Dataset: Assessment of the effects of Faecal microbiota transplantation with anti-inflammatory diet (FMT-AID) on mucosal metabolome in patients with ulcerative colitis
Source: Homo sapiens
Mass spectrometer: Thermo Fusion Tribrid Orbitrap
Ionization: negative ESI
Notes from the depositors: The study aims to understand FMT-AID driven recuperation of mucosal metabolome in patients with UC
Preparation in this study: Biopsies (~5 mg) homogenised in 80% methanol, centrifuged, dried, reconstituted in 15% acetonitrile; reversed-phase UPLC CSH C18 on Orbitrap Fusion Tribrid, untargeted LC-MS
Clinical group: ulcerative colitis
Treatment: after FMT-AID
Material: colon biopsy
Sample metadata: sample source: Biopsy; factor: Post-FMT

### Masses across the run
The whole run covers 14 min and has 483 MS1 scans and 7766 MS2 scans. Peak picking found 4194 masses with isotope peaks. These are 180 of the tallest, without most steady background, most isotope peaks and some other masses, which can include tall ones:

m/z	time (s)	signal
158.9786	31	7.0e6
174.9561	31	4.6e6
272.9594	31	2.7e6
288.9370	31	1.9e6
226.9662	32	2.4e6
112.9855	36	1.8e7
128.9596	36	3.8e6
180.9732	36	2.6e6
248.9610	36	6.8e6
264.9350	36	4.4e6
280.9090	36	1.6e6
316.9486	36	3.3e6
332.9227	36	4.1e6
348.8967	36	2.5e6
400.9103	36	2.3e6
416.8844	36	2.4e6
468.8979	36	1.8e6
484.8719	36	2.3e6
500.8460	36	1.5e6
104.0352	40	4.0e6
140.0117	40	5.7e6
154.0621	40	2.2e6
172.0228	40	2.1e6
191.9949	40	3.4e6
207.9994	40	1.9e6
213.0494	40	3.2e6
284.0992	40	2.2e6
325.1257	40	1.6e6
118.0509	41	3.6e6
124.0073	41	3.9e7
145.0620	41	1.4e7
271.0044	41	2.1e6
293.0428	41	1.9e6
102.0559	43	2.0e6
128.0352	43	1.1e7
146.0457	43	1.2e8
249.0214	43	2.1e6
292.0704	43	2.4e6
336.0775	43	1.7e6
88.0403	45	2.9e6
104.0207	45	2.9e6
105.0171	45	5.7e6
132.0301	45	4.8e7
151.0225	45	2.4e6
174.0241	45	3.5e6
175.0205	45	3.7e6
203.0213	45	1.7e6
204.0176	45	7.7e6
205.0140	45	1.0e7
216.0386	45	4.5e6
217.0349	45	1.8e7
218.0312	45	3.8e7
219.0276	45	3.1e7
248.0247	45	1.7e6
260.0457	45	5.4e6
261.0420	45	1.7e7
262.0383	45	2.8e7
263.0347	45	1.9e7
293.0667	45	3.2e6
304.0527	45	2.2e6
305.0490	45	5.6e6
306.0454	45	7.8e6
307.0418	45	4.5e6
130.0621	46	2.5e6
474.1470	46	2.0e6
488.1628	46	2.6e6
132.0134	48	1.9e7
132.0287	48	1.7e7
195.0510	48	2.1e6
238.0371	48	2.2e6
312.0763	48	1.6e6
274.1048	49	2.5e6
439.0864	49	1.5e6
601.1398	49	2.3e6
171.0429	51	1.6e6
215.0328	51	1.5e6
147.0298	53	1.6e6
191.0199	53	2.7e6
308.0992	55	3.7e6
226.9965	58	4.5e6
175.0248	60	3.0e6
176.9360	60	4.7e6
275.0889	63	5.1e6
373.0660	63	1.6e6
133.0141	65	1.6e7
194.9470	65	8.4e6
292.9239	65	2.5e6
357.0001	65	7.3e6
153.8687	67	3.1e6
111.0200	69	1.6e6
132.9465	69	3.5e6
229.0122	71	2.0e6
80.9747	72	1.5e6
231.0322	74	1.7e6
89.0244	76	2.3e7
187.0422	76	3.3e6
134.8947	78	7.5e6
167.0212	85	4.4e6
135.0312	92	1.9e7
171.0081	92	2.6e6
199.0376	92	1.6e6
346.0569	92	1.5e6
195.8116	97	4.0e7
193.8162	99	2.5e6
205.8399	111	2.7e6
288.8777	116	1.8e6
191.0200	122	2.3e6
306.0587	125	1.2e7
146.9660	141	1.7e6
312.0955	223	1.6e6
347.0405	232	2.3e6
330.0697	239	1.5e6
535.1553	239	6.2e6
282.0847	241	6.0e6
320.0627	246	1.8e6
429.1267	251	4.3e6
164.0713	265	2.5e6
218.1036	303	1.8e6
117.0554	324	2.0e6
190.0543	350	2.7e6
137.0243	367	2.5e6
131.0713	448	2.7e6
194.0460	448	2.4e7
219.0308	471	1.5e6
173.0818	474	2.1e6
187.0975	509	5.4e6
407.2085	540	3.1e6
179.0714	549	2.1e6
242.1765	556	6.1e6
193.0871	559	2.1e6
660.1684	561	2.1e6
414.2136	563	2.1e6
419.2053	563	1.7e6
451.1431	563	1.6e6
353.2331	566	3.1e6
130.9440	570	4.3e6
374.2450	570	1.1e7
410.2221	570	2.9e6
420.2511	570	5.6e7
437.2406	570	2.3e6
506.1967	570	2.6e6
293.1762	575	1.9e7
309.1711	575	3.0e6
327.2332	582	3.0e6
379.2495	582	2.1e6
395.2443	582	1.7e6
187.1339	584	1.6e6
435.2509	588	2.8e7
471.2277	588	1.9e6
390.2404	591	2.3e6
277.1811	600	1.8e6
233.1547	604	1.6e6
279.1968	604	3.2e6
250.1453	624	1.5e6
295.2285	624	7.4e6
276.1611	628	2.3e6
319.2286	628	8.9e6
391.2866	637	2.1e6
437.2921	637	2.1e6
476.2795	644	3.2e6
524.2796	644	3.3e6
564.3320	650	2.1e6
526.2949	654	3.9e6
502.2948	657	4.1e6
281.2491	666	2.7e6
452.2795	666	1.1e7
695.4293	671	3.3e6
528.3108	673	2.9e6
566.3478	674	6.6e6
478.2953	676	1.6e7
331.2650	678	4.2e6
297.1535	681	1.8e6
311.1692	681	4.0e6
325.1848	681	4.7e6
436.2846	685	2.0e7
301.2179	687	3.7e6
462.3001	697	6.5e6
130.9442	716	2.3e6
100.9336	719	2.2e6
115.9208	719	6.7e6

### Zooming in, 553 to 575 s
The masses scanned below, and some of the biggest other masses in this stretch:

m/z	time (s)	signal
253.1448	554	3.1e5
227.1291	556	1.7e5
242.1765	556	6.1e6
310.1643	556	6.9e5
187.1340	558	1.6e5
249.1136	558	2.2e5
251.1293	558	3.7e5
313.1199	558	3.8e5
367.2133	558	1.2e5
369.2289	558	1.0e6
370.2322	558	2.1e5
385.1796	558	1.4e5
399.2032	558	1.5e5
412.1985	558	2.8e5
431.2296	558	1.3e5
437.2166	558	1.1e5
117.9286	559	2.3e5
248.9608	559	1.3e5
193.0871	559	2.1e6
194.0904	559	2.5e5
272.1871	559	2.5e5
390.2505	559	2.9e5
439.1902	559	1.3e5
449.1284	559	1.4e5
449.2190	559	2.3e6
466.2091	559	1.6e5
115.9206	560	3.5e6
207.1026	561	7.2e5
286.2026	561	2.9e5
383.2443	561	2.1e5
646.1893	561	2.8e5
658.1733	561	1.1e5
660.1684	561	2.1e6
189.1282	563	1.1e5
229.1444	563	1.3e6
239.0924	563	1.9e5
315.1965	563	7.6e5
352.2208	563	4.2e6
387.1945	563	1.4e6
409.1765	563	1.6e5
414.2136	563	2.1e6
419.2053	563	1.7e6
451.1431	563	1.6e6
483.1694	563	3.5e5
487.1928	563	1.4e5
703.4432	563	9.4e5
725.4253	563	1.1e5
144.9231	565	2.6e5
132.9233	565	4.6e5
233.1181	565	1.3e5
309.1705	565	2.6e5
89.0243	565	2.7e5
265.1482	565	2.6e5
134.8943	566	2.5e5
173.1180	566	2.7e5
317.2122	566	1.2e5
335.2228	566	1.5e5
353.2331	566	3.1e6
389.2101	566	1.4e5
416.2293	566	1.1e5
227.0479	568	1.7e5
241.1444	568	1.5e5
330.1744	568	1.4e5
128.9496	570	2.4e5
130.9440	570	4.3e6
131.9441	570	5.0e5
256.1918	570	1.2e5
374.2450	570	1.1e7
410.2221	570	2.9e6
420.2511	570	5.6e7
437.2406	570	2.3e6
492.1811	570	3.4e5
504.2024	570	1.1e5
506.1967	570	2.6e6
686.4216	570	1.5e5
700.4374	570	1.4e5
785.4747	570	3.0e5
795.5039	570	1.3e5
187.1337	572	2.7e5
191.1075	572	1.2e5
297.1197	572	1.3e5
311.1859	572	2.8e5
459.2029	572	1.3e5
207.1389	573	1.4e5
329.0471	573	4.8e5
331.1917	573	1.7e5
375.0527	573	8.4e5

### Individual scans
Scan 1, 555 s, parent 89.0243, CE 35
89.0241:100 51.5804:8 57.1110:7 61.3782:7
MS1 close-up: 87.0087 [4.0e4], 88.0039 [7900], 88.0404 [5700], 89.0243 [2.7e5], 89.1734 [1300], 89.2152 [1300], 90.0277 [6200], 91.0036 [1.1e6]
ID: The ion is C3H5O3-. A better scan would help confirm this.

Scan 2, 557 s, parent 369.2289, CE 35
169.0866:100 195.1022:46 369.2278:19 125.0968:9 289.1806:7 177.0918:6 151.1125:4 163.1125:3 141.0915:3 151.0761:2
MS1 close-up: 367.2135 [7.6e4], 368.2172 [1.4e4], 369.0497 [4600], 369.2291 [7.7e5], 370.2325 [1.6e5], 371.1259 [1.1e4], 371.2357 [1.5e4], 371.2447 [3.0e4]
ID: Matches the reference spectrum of TXB2. Formula C20H34O6, ion [M-H]-, structure CCCCCC(O)C=CC1OC(O)CC(O)C1CC=CCCCC(=O)O.
Peaks:
  m/z 125.0968 C8H13O- (*C=CC(O)CCCCC)
  m/z 141.0915 C8H13O2-
  m/z 151.0761 C9H11O2-
  m/z 151.1125 C10H15O-
  m/z 169.0866 C9H13O3-
  m/z 177.0918 C11H13O2-
  m/z 195.1022 C11H15O3-
  m/z 289.1806 C18H25O3-
  m/z 369.2278 C20H33O6- (precursor)

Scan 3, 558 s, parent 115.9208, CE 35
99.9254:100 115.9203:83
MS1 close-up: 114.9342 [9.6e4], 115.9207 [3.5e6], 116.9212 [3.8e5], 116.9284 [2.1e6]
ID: Likely inorganic or metal-containing ion. A better scan would help confirm this. Estimated probability 0.78.

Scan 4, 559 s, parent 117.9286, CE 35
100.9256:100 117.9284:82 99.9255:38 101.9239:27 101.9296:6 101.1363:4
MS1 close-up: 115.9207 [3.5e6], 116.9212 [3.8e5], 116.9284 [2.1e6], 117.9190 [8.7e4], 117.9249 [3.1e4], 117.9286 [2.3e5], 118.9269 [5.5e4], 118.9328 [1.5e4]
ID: Likely inorganic or metal-containing ion. A better scan would help confirm this. Estimated probability 0.78.

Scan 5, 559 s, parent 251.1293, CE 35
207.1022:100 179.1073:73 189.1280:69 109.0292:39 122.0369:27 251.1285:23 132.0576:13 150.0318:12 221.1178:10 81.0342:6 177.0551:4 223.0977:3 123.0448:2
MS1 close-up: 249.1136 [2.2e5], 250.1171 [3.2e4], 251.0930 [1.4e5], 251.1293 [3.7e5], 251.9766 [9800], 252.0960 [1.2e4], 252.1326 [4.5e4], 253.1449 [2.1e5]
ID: Ion C14H19O4-, likely [M-H]- of C14H20O4; structure open. Estimated probability 0.98.
Peaks:
  m/z 81.0342 C5H5O-
  m/z 109.0292 C6H5O2-
  m/z 122.0369 C7H6O2-•
  m/z 132.0576 C9H8O-•
  m/z 150.0318 C8H6O3-•
  m/z 177.0551 C10H9O3- loss of C4H10O
  m/z 179.1073 C11H15O2- loss of C3H4O2
  m/z 189.1280 C13H17O- loss of CH2O3
  m/z 207.1022 C12H15O3- loss of C2H4O
  m/z 221.1178 C13H17O3- loss of CH2O
  m/z 251.1285 C14H19O4- (precursor)

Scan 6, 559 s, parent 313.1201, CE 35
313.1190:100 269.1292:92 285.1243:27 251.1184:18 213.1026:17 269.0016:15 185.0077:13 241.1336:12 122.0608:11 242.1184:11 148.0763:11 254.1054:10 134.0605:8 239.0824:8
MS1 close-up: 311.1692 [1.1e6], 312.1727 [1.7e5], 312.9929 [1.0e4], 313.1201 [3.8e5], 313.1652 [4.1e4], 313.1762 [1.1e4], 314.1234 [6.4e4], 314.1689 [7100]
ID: Ion C17H17N2O4-, likely [M-H]- of C17H18N2O4; structure open. Estimated probability 0.96.
Candidates for C17H18N2O4 [M-H]-, with the chance of each:
  C=CC1=C(C)C(=O)NC1=Cc1[nH]c(C=O)c(CCC(=O)O)c1C: 29%
  C=CC1=C(C)C(=Cc2[nH]c(C=O)c(CCC(=O)O)c2C)NC1=O: 15%
  other: 56%
Peaks:
  m/z 122.0608 C7H8NO-
  m/z 134.0605 C8H8NO-
  m/z 148.0763 C9H10NO-
  m/z 213.1026 C13H13N2O-
  m/z 239.0824 C14H11N2O2- loss of C3H6O2
  m/z 241.1336 C15H17N2O- loss of C2O3
  m/z 242.1184 C15H16NO2- loss of C2HNO2
  m/z 251.1184 C16H15N2O- loss of CH2O3
  m/z 254.1054 C15H14N2O2-•
  m/z 269.1292 C16H17N2O2- loss of CO2
  m/z 285.1243 C16H17N2O3- loss of CO
  m/z 313.1190 C17H17N2O4- (precursor)

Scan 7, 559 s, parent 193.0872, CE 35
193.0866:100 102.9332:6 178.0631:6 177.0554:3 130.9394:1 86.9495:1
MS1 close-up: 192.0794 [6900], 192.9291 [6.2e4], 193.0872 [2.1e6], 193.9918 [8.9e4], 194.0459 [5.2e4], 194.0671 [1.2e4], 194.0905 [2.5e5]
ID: Ion C11H13O3-, likely [M-H]- of C11H14O3; structure open. Estimated probability 0.97.
Peaks:
  m/z 177.0554 C10H9O3- loss of CH4
  m/z 178.0631 C10H10O3-•
  m/z 193.0866 C11H13O3- (precursor)

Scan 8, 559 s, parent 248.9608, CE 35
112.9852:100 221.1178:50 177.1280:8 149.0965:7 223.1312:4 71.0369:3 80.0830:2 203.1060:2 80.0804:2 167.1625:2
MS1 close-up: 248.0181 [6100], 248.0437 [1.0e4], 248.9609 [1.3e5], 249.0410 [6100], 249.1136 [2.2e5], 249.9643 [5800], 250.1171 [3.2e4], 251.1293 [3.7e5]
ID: Reads as salt cluster ion (C4H2O6F3Na2-). Estimated probability 0.97. The spectrum may be mixed.

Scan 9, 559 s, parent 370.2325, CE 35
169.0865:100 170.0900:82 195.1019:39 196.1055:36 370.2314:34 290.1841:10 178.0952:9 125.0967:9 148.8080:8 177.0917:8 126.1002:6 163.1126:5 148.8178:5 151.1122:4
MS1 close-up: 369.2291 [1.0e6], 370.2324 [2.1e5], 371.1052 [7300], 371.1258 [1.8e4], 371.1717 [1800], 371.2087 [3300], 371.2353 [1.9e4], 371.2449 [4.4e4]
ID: Tentatively TXB2, CCCCCC(O)C=CC1OC(O)CC(O)C1CC=CCCCC(=O)O (C20H34O6, [M-H]-). The selected precursor is its M+1 isotope peak. Estimated probability 0.57.

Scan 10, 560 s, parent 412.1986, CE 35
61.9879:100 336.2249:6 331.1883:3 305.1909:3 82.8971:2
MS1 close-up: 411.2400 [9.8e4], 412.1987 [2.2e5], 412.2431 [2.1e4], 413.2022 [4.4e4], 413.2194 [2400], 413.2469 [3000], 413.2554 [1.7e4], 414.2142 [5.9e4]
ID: Tentative composition C20H30NO8-. Estimated probability 0.68.

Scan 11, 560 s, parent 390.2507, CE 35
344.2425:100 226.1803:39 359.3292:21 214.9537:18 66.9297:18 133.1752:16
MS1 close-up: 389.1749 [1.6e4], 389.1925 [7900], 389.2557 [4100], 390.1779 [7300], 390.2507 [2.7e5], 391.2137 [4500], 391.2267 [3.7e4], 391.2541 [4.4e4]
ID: Tentative composition C19H36NO7-. Estimated probability 0.71.
Peaks:
  m/z 226.1803 C13H24NO2-
  m/z 344.2425 C18H34NO5- loss of CH2O2

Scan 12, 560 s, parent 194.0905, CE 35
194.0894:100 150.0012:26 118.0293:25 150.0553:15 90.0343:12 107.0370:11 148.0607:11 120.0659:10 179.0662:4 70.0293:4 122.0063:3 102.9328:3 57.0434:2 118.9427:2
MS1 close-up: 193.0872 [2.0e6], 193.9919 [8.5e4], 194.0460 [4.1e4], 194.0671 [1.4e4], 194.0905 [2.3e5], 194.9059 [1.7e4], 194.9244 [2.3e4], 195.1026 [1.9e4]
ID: The ion is C11H13O3-. The selected precursor is its M+1 isotope peak.

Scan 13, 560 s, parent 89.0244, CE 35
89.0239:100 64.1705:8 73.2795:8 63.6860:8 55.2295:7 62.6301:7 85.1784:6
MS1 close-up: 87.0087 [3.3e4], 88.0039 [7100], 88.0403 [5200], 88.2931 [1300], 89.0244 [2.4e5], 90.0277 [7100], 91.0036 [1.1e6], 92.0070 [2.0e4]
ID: The ion is C3H5O3-. A better scan would help confirm this.

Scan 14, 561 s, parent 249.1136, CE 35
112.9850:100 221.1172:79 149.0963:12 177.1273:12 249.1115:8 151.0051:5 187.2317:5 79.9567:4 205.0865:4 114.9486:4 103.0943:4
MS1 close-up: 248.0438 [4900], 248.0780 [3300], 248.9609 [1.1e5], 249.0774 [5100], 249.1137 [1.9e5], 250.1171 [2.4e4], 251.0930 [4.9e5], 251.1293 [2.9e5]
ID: Ion C14H17O4-, likely [M-H]- of C14H18O4; structure open. Estimated probability 0.85.
Peaks:
  m/z 149.0963 C10H13O-
  m/z 177.1273 C12H17O- loss of C2O3
  m/z 205.0865 C12H13O3- loss of C2H4O
  m/z 221.1172 C13H17O3- loss of CO
  m/z 249.1115 C14H17O4- (precursor)

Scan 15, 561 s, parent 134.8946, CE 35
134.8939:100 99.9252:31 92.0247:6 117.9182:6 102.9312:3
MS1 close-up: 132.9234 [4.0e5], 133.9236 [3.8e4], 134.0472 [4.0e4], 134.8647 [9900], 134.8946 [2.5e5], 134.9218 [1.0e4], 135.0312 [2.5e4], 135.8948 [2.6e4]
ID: Likely inorganic or metal-containing ion. Estimated probability 0.80.

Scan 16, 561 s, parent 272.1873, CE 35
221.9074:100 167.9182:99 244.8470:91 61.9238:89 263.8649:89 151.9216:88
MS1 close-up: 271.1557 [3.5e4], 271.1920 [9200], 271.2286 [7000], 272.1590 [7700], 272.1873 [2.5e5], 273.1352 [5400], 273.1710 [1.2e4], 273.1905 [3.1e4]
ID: The ion is C14H26NO4-. A better scan would help confirm this. Some main peaks are unassigned, so the spectrum may be mixed.

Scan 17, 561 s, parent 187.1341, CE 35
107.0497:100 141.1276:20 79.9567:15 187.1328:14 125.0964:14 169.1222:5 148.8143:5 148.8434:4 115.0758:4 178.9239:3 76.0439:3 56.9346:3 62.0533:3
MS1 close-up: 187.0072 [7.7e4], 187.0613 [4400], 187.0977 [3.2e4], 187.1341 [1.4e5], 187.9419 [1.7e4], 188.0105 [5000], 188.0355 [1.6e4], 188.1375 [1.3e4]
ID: The ion is C10H19O3-. Estimated probability 0.99.
Peaks:
  m/z 107.0497 C7H7O-
  m/z 125.0964 C8H13O- loss of C2H6O2
  m/z 141.1276 C9H17O- loss of CH2O2
  m/z 169.1222 C10H17O2- loss of H2O
  m/z 187.1328 C10H19O3- (precursor)

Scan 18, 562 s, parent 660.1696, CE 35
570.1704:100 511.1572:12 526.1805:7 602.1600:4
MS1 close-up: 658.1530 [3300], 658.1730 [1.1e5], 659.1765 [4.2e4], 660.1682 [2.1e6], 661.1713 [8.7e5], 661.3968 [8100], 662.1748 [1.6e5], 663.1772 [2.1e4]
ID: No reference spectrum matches. Ranked ion formulas (unconfirmed): C41H26NO8-, score 0.22.

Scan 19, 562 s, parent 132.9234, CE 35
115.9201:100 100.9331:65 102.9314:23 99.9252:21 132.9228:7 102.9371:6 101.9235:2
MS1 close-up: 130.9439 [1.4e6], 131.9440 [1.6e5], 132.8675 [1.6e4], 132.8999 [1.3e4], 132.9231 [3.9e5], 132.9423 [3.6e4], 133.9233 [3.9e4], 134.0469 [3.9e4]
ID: Likely inorganic or metal-containing ion. Estimated probability 0.80.

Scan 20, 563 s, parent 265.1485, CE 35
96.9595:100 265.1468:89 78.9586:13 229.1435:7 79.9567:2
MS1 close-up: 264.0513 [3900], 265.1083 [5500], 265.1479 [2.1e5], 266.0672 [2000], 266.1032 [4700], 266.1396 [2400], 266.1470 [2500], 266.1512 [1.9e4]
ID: [M-H]- of C12H26O4S; probably Dodecyl sulfate, CCCCCCCCCCCCOS(=O)(=O)O or a near isomer. Estimated probability 0.90.
Peaks:
  m/z 96.9595 HO4S-
  m/z 229.1435 C12H21O4-
  m/z 265.1468 C12H25O4S- (precursor)

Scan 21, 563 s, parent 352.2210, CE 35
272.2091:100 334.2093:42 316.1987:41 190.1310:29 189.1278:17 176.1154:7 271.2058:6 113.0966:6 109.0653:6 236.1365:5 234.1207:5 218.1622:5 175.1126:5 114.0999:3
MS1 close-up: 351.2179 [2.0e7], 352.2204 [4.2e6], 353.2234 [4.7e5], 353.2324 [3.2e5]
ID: The ion is C20H31O5-. The selected precursor is its M+1 isotope peak.

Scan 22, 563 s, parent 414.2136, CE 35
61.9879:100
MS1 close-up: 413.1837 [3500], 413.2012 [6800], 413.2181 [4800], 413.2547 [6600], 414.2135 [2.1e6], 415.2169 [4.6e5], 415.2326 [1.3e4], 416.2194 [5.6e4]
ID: Tentative composition C20H32NO8-. A better scan would help confirm this. Estimated probability 0.88.

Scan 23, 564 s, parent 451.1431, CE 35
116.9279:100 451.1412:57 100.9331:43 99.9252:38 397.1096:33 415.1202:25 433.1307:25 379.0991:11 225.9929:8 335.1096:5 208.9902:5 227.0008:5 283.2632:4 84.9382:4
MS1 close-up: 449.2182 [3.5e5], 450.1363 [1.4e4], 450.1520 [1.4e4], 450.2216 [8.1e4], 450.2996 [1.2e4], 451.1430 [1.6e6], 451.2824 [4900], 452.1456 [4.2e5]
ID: Likely metal adduct ion. Estimated probability 0.55.

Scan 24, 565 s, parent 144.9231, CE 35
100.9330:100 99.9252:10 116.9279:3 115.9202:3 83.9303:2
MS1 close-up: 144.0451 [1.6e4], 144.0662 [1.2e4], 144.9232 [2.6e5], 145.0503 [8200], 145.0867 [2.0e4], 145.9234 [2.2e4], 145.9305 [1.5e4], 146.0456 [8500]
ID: Likely inorganic or metal-containing ion. Estimated probability 0.80.

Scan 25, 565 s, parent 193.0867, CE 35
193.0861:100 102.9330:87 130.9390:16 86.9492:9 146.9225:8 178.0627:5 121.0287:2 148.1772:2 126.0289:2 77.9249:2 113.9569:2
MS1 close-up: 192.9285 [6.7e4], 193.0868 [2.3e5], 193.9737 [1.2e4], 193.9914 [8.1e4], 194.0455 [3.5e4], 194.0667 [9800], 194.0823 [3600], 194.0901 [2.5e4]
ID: Tentative composition C11H13O3-. Some main peaks are unassigned, so the spectrum may be mixed.

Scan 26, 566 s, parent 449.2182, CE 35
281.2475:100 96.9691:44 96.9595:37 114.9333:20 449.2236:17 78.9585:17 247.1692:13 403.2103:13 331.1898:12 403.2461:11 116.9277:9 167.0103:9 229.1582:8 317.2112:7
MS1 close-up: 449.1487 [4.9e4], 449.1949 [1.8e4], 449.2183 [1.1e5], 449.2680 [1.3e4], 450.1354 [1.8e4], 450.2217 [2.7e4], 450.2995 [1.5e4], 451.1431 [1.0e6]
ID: Tentative composition C24H33O8-.

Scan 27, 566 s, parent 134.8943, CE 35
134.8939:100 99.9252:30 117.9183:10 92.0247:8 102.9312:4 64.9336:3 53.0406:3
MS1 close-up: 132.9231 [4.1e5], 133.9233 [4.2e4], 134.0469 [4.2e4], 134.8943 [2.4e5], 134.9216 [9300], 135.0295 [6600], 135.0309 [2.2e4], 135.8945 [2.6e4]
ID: Likely inorganic or metal-containing ion. Estimated probability 0.80.

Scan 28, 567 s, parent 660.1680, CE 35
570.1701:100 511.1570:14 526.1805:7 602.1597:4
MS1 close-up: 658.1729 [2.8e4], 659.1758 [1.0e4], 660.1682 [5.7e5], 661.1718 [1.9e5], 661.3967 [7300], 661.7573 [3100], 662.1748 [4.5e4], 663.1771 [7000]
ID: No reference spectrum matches. Ranked ion formulas (unconfirmed): C41H26NO8-, score 0.26.

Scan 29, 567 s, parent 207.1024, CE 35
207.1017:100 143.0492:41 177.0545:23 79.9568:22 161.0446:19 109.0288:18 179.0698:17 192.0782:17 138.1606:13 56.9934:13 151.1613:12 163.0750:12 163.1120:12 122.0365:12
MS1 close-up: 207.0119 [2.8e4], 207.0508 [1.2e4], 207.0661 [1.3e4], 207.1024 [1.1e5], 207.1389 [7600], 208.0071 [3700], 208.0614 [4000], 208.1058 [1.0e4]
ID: The ion is C12H15O3-. A better scan would help confirm this. Estimated probability 0.94.
Peaks:
  m/z 109.0288 C6H5O2- loss of C6H10O
  m/z 122.0365 C7H6O2-•
  m/z 143.0492 C10H7O-
  m/z 163.0750 C10H11O2- loss of C2H4O
  m/z 163.1120 C11H15O- loss of CO2
  m/z 177.0545 C10H9O3- loss of C2H6
  m/z 179.0698 C10H11O3- loss of C2H4
  m/z 192.0782 C11H12O3-•
  m/z 207.1017 C12H15O3- (precursor)

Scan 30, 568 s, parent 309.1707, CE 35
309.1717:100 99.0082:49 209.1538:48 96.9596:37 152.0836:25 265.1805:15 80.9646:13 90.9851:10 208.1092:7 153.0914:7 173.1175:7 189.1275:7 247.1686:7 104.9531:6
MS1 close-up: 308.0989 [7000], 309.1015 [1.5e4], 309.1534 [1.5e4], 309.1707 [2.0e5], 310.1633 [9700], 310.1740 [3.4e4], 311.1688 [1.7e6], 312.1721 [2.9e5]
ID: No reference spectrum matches. Formula: undetermined. Precursor loses CO2 to 265.1805.

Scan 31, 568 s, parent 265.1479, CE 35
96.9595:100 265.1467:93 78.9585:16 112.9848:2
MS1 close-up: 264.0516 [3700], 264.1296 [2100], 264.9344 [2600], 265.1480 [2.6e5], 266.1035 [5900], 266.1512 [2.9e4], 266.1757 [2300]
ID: Ion C12H25O4S-, likely [M-H]- of C12H26O4S; structure open. A better scan would help confirm this. Estimated probability 0.86.
Candidates for C12H26O4S [M-H]-, with the chance of each:
  Dodecyl sulfate, CCCCCCCCCCCCOS(=O)(=O)O: 28%
  dodecan-5-yl hydrogen sulfate, CCCCCCCC(CCCC)OS(=O)(=O)O: 5%
  dodecan-6-yl hydrogen sulfate, CCCCCCC(CCCCC)OS(=O)(=O)O: 4%
  dodecan-4-yl hydrogen sulfate, CCCCCCCCC(CCC)OS(=O)(=O)O: 4%
  7-methylundecyl hydrogen sulfate, CCCCC(C)CCCCCCOS(=O)(=O)O: 3%
  other: 56%
Peaks:
  m/z 96.9595 HO4S-
  m/z 265.1467 C12H25O4S- (precursor)

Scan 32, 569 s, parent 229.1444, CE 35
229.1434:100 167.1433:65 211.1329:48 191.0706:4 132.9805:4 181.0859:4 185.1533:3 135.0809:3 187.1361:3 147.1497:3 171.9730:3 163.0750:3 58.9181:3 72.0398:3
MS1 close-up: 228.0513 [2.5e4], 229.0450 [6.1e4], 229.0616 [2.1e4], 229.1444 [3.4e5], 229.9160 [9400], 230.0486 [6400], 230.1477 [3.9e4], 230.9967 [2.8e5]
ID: Tentatively Dodecanedioic acid, O=C(O)CCCCCCCCCCC(=O)O or a related isomer (C12H22O4, [M-H]-). Estimated probability 0.54.
Peaks:
  m/z 135.0809 C9H11O-
  m/z 163.0750 C10H11O2-
  m/z 167.1433 C11H19O- loss of CH2O3
  m/z 181.0859 C10H13O3-
  m/z 185.1533 C11H21O2- loss of CO2
  m/z 211.1329 C12H19O3- loss of H2O
  m/z 229.1434 C12H21O4- (precursor)

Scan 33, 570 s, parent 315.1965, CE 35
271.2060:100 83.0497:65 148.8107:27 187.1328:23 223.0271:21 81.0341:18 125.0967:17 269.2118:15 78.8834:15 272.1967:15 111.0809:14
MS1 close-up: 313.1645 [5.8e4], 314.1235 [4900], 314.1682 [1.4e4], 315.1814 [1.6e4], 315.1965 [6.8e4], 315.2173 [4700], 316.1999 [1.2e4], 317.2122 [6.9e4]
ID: Tentative composition C20H27O3-. Estimated probability 0.88.
Peaks:
  m/z 81.0341 C5H5O-
  m/z 83.0497 C5H7O-
  m/z 111.0809 C7H11O-
  m/z 125.0967 C8H13O-
  m/z 187.1328 C10H19O3-
  m/z 271.2060 C19H27O- loss of CO2

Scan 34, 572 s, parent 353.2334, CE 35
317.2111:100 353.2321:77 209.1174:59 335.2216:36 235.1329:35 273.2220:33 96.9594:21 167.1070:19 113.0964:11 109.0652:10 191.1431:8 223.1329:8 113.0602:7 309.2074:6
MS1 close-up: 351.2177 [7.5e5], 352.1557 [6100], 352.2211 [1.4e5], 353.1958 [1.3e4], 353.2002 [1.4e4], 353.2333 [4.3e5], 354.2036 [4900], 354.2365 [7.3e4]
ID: C20H34O5, [M-H]-: alprostadil or an isomer (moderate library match). C(=CC(O)CCCCC)C1C(O)CC(=O)C1CCCCCCC(=O)O Ambiguous: Prostaglandin H1 (CCCCCC(O)C=CC1C2CC(OO2)C1CCCCCCC(=O)O) fits too.
Peaks:
  m/z 109.0652 C7H9O-
  m/z 113.0964 C7H13O-
  m/z 191.1431 C13H19O-
  m/z 209.1174 C12H17O3-
  m/z 223.1329 C13H19O3-
  m/z 235.1329 C14H19O3-
  m/z 273.2220 C19H29O- loss of CH4O4
  m/z 317.2111 C20H29O3- loss of 2 H2O
  m/z 335.2216 C20H31O4- loss of H2O
  m/z 353.2321 C20H33O5- (precursor)

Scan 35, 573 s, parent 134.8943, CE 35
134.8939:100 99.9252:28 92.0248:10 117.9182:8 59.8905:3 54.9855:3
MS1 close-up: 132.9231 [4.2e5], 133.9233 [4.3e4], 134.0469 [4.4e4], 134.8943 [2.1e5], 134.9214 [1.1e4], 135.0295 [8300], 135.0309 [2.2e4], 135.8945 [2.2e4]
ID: Likely inorganic or metal-containing ion. Estimated probability 0.80.

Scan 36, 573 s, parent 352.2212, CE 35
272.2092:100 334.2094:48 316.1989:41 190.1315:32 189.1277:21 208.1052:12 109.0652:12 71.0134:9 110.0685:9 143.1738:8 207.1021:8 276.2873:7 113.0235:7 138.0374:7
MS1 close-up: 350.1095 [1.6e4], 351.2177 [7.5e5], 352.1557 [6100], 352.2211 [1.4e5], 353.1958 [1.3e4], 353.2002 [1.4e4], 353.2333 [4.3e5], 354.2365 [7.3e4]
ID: The ion is C20H31O5-. The selected precursor is its M+1 isotope peak.

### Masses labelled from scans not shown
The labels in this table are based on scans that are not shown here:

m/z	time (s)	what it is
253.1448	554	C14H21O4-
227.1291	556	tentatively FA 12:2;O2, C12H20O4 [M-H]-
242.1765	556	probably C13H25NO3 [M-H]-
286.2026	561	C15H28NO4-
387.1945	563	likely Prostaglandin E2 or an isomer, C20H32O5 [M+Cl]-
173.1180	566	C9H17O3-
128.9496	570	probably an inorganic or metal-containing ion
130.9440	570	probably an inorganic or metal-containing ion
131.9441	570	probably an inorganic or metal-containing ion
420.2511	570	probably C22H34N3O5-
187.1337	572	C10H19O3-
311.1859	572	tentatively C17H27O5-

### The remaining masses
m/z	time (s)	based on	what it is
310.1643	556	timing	probably [M-H+HCOONa]- of the molecule that gives 242.1765 (C13H25NO3)
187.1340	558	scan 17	C10H19O3-
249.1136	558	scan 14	probably C14H18O4 [M-H]-
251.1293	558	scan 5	probably C14H20O4 [M-H]-
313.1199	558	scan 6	probably C17H18N2O4 [M-H]-
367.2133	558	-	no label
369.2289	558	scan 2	putatively TXB2, C20H34O6 [M-H]-
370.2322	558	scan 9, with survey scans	probably an isotope peak of 369.2289
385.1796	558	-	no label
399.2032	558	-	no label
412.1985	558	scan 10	tentatively C20H30NO8-
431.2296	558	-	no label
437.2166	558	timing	probably [M-H+HCOONa]- of the molecule that gives 369.2289 (putatively TXB2)
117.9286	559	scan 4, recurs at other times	probably an inorganic or metal-containing ion (perhaps background, or a peak's tail)
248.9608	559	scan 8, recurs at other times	probably a salt cluster ion (perhaps background, or a peak's tail)
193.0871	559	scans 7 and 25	probably C11H14O3 [M-H]-
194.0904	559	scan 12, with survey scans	probably an isotope peak of 193.0871
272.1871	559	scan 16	probably C14H26NO4- (the spectrum may be mixed)
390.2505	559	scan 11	tentatively C19H36NO7-
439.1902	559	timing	probably [M+Cl]- of the molecule that gives 449.2190 (tentatively C23H32O6)
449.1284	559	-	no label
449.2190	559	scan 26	tentatively C24H33O8-, which with 439.1902 and 466.2091 fits [M+HCOO]- of C23H32O6
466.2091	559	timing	probably [M+NO3]- of the molecule that gives 449.2190 (tentatively C23H32O6)
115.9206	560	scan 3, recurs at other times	probably an inorganic or metal-containing ion (perhaps background, or a peak's tail)
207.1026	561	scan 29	probably C12H15O3-
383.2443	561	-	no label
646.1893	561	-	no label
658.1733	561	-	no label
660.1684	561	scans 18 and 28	no label
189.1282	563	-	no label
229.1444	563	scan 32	tentatively Dodecanedioic acid or an isomer, C12H22O4 [M-H]-
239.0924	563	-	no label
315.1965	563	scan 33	tentatively C20H27O3-
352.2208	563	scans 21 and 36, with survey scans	probably an isotope peak of 351.2179
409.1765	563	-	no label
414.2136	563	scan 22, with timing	probably [M+NO3]- of the molecule that gives 387.1945 (likely Prostaglandin E2 or an isomer)
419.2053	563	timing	probably [M-H+HCOONa]- of the molecule that gives 387.1945 (likely Prostaglandin E2 or an isomer)
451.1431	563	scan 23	probably a metal adduct ion
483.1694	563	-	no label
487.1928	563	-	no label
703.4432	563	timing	probably [2M-H]- of the molecule that gives 387.1945 (likely Prostaglandin E2 or an isomer)
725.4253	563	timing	probably [2M+Na-2H]- of the molecule that gives 387.1945 (likely Prostaglandin E2 or an isomer)
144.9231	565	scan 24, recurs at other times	probably an inorganic or metal-containing ion (perhaps background, or a peak's tail)
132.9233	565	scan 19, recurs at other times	probably an inorganic or metal-containing ion (perhaps background, or a peak's tail)
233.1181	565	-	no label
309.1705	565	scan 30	no label
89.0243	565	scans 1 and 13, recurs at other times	probably C3H5O3- (perhaps background, or a peak's tail)
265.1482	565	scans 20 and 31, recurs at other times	likely Dodecyl sulfate or an isomer, C12H26O4S [M-H]-, usually a lab contaminant (perhaps background, or a peak's tail)
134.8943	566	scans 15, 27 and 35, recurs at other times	probably an inorganic or metal-containing ion (perhaps background, or a peak's tail)
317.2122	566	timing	probably an in-source fragment of the molecule that gives 353.2331 (tentatively alprostadil or an isomer)
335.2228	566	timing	probably [M-H-H2O]- of the molecule that gives 353.2331 (tentatively alprostadil or an isomer)
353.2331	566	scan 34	tentatively alprostadil or an isomer, C20H34O5 [M-H]-
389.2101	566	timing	probably [M+Cl]- of the molecule that gives 353.2331 (tentatively alprostadil or an isomer)
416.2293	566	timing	probably [M+NO3]- of the molecule that gives 353.2331 (tentatively alprostadil or an isomer)
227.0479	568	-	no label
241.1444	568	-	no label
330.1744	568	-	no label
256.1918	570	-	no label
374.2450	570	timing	probably [M-H]- of the molecule that gives 420.2511 (C21H33N3O3)
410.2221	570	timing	probably [M+Cl]- of the molecule that gives 420.2511 (C21H33N3O3)
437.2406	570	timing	probably [M+NO3]- of the molecule that gives 420.2511 (C21H33N3O3)
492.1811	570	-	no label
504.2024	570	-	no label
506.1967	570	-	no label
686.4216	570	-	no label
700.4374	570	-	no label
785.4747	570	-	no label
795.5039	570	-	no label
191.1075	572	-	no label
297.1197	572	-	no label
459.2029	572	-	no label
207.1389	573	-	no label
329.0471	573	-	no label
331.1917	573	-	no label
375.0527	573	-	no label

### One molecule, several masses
- At 556 s, 2 masses probably come from one molecule, C13H25NO3: 242.1765 [M-H]- and 310.1643 [M-H+HCOONa]-.
- At 558 s, 2 masses probably come from one molecule, putatively TXB2 (C20H34O6): 369.2289 [M-H]- and 437.2166 [M-H+HCOONa]-.
- At 559 s, 3 masses probably come from one molecule, C23H32O6: 449.2190 [M+HCOO]-, 439.1902 [M+Cl]- and 466.2091 [M+NO3]-.
- At 563 s, 5 masses probably come from one molecule, likely Prostaglandin E2 or an isomer (C20H32O5): 387.1945 [M+Cl]-, 414.2136 [M+NO3]-, 419.2053 [M-H+HCOONa]-, 703.4432 [2M-H]- and 725.4253 [2M+Na-2H]-.
- At 566 s, 5 masses probably come from one molecule, tentatively alprostadil or an isomer (C20H34O5): 353.2331 [M-H]-, 389.2101 [M+Cl]-, 416.2293 [M+NO3]-, 335.2228 [M-H-H2O]- and 317.2122 fragment.
- At 570 s, 4 masses probably come from one molecule, C21H33N3O3: 420.2511 [M+HCOO]-, 374.2450 [M-H]-, 410.2221 [M+Cl]- and 437.2406 [M+NO3]-.